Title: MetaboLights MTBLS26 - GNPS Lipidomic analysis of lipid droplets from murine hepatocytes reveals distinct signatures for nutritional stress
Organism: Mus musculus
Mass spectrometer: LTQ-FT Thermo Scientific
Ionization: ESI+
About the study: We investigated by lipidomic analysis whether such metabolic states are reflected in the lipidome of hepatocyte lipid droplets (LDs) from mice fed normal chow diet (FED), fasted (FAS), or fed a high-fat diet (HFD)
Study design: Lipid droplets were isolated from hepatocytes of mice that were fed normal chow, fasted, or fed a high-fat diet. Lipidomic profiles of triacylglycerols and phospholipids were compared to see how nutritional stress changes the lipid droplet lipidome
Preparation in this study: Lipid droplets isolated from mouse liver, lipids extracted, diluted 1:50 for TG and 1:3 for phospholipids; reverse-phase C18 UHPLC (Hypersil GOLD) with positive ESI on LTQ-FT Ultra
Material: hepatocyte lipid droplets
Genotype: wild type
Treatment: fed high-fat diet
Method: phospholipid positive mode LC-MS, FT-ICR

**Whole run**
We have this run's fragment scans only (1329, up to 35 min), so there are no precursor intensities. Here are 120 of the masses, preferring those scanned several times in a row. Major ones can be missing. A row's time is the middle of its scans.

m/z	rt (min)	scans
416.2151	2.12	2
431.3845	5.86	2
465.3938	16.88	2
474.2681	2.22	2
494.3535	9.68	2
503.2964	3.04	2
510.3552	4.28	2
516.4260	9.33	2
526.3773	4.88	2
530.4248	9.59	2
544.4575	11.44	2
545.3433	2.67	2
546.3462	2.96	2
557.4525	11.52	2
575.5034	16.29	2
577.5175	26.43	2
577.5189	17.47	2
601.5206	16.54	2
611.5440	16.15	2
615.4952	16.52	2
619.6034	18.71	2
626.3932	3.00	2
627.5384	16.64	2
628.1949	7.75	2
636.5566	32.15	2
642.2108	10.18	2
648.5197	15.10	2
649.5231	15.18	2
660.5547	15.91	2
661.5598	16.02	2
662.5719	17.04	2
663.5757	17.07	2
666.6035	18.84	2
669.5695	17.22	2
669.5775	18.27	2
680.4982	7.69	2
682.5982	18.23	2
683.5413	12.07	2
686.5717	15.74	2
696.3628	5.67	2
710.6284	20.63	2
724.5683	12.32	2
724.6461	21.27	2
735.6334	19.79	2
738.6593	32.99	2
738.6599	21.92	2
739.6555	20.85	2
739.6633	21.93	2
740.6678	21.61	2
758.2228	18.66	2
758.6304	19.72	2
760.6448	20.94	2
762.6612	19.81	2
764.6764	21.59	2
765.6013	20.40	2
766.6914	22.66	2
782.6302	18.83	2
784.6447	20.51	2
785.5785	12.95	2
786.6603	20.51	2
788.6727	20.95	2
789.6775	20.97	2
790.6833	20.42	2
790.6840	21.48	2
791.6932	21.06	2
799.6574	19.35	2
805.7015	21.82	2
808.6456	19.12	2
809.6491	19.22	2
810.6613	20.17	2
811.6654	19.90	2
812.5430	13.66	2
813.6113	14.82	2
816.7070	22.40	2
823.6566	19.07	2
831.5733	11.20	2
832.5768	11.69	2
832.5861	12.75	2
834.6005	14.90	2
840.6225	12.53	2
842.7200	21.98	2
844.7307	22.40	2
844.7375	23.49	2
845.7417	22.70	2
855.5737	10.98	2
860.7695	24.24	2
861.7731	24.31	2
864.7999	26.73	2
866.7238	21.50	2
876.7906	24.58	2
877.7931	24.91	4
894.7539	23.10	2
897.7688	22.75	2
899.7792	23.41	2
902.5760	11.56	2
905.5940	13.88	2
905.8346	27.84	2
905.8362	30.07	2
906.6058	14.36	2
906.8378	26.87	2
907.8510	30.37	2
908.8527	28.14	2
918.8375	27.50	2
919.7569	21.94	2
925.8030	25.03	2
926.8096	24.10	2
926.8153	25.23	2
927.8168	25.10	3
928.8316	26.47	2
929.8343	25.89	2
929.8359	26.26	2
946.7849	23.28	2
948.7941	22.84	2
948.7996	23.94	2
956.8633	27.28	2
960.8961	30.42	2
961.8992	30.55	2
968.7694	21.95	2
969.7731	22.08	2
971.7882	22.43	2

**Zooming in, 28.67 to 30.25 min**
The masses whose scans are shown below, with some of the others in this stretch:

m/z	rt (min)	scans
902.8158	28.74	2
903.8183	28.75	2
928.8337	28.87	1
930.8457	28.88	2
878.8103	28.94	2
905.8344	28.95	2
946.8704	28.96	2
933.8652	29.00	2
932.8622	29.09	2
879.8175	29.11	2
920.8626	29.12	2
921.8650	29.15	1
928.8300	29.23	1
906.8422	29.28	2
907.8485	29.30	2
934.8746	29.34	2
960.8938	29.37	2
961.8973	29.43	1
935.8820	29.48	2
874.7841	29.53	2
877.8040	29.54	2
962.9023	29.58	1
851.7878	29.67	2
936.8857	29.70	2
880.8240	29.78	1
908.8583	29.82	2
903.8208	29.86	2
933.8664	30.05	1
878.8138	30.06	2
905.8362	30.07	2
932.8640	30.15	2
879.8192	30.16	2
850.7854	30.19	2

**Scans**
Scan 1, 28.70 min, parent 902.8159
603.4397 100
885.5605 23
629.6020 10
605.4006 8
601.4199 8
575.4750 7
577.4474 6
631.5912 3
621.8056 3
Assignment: Tentative composition C57H108NO6+. Some main peaks are unassigned, so the spectrum may be mixed.

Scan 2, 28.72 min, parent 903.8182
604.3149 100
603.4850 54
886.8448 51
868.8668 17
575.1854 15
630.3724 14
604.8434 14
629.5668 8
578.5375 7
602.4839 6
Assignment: Tentative composition C57H108NO6+. The selected precursor is its M+1 isotope peak.

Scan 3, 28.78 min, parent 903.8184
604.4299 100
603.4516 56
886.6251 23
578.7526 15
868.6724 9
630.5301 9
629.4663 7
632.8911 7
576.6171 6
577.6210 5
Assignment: Tentative composition C57H108NO6+. The selected precursor is its M+1 isotope peak.

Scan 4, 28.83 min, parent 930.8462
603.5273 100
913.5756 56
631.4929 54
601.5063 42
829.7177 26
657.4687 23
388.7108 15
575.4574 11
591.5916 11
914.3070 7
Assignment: Tentative composition C59H112NO6+.

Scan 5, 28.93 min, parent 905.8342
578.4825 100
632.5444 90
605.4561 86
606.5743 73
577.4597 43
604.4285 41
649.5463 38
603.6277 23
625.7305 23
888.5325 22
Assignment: Tentative composition C57H110NO6+. The selected precursor is its M+1 isotope peak.

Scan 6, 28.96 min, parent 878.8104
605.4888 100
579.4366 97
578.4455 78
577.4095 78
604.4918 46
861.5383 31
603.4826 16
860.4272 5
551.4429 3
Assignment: Tentative composition C55H108NO6+. A better scan would help confirm this. Some main peaks are unassigned, so the spectrum may be mixed.

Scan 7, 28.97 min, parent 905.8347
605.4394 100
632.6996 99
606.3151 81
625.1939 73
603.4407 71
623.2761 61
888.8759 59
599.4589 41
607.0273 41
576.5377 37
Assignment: Tentative composition C57H110NO6+. The selected precursor is its M+1 isotope peak.

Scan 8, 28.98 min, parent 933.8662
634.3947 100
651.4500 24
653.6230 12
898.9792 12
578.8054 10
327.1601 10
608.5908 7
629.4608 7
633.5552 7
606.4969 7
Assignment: Tentative composition C59H114NO6+. The selected precursor is its M+1 isotope peak.

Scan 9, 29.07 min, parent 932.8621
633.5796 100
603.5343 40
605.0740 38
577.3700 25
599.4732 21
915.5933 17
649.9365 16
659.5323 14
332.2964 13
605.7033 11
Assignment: Tentative composition C59H114NO6+.

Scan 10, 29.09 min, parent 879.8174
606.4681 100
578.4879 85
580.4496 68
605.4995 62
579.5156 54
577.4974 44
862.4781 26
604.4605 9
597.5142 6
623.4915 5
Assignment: Tentative composition C55H108NO6+. The selected precursor is its M+1 isotope peak.

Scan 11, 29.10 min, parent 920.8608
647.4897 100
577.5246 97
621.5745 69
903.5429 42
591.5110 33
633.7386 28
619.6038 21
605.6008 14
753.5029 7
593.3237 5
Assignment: The ion is C58H114NO6+.

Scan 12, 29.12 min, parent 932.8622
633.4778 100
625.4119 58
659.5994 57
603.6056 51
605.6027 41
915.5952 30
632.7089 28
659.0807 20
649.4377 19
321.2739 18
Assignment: Tentative composition C59H114NO6+. Some main peaks are unassigned, so the spectrum may be mixed.

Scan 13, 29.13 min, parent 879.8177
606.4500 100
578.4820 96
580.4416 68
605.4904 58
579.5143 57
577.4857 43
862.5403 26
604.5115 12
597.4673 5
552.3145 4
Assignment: Tentative composition C55H108NO6+. The selected precursor is its M+1 isotope peak.

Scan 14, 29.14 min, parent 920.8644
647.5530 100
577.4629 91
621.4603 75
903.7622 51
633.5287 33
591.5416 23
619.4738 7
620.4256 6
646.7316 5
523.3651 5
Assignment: Tentative composition C58H114NO6+. Some main peaks are unassigned, so the spectrum may be mixed.

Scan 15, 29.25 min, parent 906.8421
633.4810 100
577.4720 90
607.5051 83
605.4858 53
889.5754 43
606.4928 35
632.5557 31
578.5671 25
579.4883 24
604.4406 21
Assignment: Tentative composition C57H112NO6+. A better scan would help confirm this. Some main peaks are unassigned, so the spectrum may be mixed.

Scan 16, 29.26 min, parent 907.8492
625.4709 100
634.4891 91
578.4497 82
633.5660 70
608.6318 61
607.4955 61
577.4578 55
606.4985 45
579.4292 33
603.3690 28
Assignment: Tentative composition C57H112NO6+. The selected precursor is its M+1 isotope peak.

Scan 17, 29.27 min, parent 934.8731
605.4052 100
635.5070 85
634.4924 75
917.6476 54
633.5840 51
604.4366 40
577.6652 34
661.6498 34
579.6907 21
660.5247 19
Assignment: Tentative composition C59H116NO6+. Some main peaks are unassigned, so the spectrum may be mixed.

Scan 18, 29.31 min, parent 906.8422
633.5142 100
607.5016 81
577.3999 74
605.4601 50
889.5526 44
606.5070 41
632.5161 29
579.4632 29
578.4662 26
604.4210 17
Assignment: Tentative composition C57H112NO6+. A better scan would help confirm this. Some main peaks are unassigned, so the spectrum may be mixed.

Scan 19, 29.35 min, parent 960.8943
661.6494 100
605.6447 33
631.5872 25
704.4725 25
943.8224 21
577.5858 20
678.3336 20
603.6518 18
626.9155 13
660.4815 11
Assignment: Tentative composition C61H118NO6+.

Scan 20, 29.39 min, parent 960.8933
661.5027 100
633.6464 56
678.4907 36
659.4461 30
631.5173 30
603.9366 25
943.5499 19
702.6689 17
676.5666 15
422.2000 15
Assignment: The ion is C61H118NO6+. A better scan would help confirm this. Some main peaks are unassigned, so the spectrum may be mixed.

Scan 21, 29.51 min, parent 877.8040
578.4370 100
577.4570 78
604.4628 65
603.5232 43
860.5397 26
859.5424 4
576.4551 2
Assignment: Tentative composition C55H106NO6+. The selected precursor is its M+1 isotope peak.

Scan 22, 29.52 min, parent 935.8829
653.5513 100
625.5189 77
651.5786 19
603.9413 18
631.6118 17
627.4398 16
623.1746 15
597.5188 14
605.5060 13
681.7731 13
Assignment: Tentative composition C59H116NO6+. The selected precursor is its M+1 isotope peak.

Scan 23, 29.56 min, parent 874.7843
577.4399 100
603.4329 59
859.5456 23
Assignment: Tentative composition C55H104NO6+. A better scan would help confirm this. Some main peaks are unassigned, so the spectrum may be mixed.

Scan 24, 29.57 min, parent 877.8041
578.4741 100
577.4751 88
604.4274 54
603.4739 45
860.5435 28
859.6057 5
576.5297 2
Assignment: Tentative composition C55H106NO6+. The selected precursor is its M+1 isotope peak.

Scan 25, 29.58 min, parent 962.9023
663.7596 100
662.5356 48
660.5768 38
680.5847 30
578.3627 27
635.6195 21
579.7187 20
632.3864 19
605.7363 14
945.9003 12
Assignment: Tentative composition C61H120NO6+. A better scan would help confirm this.

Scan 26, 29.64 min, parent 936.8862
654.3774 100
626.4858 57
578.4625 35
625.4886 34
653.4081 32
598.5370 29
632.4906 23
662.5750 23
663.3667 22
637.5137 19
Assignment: Tentative composition C59H116NO6+. The selected precursor is its M+2 isotope peak.

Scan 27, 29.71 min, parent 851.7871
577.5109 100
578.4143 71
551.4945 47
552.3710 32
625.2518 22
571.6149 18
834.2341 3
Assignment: Tentative composition C57H103O4+. Some main peaks are unassigned, so the spectrum may be mixed.

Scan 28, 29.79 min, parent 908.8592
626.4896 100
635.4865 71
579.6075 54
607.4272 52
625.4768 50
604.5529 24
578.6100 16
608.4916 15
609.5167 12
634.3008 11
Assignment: Tentative composition C57H114NO6+. Some main peaks are unassigned, so the spectrum may be mixed.

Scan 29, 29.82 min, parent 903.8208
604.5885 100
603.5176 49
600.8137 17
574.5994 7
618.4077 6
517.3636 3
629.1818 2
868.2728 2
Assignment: Tentative composition C57H108NO6+. The selected precursor is its M+1 isotope peak.

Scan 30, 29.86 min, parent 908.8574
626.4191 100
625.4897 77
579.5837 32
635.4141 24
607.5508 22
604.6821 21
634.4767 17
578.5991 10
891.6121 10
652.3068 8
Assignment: Tentative composition C57H114NO6+. A better scan would help confirm this. Some main peaks are unassigned, so the spectrum may be mixed.

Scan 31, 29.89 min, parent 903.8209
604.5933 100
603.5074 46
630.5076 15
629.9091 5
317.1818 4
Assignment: Tentative composition C57H108NO6+. The selected precursor is its M+1 isotope peak.

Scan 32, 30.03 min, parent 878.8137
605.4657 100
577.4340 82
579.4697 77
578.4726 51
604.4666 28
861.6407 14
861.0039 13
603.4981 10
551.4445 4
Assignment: Tentative composition C55H108NO6+. A better scan would help confirm this. Some main peaks are unassigned, so the spectrum may be mixed.

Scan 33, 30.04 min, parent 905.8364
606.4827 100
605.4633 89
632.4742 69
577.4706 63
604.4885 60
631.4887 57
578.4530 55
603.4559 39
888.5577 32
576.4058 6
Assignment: Tentative composition C57H110NO6+. The selected precursor is its M+1 isotope peak.

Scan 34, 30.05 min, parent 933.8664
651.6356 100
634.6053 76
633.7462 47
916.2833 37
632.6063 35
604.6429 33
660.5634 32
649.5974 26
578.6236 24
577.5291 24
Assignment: Tentative composition C59H114NO6+. The selected precursor is its M+1 isotope peak.

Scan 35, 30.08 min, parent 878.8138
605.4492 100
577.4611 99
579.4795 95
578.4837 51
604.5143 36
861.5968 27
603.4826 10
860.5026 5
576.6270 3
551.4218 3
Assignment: Tentative composition C55H108NO6+. Some main peaks are unassigned, so the spectrum may be mixed.

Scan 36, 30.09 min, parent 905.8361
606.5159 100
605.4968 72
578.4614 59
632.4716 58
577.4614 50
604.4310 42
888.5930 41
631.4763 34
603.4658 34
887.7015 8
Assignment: Tentative composition C57H110NO6+. The selected precursor is its M+1 isotope peak.

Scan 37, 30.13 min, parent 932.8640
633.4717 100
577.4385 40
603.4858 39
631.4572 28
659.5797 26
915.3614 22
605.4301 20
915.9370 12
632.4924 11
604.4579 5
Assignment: Tentative composition C59H114NO6+. A better scan would help confirm this. Some main peaks are unassigned, so the spectrum may be mixed.

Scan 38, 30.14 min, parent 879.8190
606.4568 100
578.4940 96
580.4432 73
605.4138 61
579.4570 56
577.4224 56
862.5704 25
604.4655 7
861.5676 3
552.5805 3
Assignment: Tentative composition C55H108NO6+. The selected precursor is its M+1 isotope peak.

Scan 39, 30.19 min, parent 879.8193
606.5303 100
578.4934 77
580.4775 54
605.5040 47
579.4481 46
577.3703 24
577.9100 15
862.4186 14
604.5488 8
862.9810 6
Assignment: Tentative composition C55H108NO6+. The selected precursor is its M+1 isotope peak.

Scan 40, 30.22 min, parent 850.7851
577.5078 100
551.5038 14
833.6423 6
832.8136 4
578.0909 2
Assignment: Tentative composition C53H104NO6+.

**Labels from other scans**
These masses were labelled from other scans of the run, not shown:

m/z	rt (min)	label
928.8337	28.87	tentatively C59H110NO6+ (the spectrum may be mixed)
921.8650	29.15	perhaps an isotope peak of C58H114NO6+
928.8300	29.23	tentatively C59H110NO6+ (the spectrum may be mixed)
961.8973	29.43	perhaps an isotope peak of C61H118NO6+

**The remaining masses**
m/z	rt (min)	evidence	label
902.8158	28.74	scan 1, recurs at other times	tentatively C57H108NO6+ (the spectrum may be mixed) (perhaps background, or a peak's tail)
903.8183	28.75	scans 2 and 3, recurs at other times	perhaps an isotope peak of C57H108NO6+ (perhaps background, or a peak's tail)
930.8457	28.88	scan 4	tentatively C59H112NO6+
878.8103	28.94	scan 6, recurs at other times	tentatively C55H108NO6+ (the spectrum may be mixed) (perhaps background, or a peak's tail)
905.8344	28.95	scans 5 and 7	perhaps an isotope peak of C57H110NO6+
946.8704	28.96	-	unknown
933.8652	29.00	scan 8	perhaps an isotope peak of C59H114NO6+
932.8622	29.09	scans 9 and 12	tentatively C59H114NO6+
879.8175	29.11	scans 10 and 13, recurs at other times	perhaps an isotope peak of C55H108NO6+ (perhaps background, or a peak's tail)
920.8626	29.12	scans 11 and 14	probably C58H114NO6+
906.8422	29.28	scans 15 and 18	tentatively C57H112NO6+ (the spectrum may be mixed)
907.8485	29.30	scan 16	perhaps an isotope peak of C57H112NO6+
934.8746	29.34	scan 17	tentatively C59H116NO6+ (the spectrum may be mixed)
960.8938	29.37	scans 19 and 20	tentatively C61H118NO6+
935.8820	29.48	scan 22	perhaps an isotope peak of C59H116NO6+
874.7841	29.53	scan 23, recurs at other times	tentatively C55H104NO6+ (the spectrum may be mixed) (perhaps background, or a peak's tail)
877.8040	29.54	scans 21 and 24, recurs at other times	perhaps an isotope peak of C55H106NO6+ (perhaps background, or a peak's tail)
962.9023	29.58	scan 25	tentatively C61H120NO6+
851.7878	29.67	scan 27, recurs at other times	tentatively C57H103O4+ (the spectrum may be mixed) (perhaps background, or a peak's tail)
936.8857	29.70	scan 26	perhaps an isotope peak of C59H116NO6+
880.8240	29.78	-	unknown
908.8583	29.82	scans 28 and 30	tentatively C57H114NO6+ (the spectrum may be mixed)
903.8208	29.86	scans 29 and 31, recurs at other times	perhaps an isotope peak of C57H108NO6+ (perhaps background, or a peak's tail)
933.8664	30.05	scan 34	perhaps an isotope peak of C59H114NO6+
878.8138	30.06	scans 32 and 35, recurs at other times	tentatively C55H108NO6+ (the spectrum may be mixed) (perhaps background, or a peak's tail)
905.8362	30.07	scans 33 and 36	perhaps an isotope peak of C57H110NO6+
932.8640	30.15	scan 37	tentatively C59H114NO6+ (the spectrum may be mixed)
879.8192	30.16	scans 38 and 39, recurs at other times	perhaps an isotope peak of C55H108NO6+ (perhaps background, or a peak's tail)
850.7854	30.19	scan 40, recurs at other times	tentatively C53H104NO6+ (perhaps background, or a peak's tail)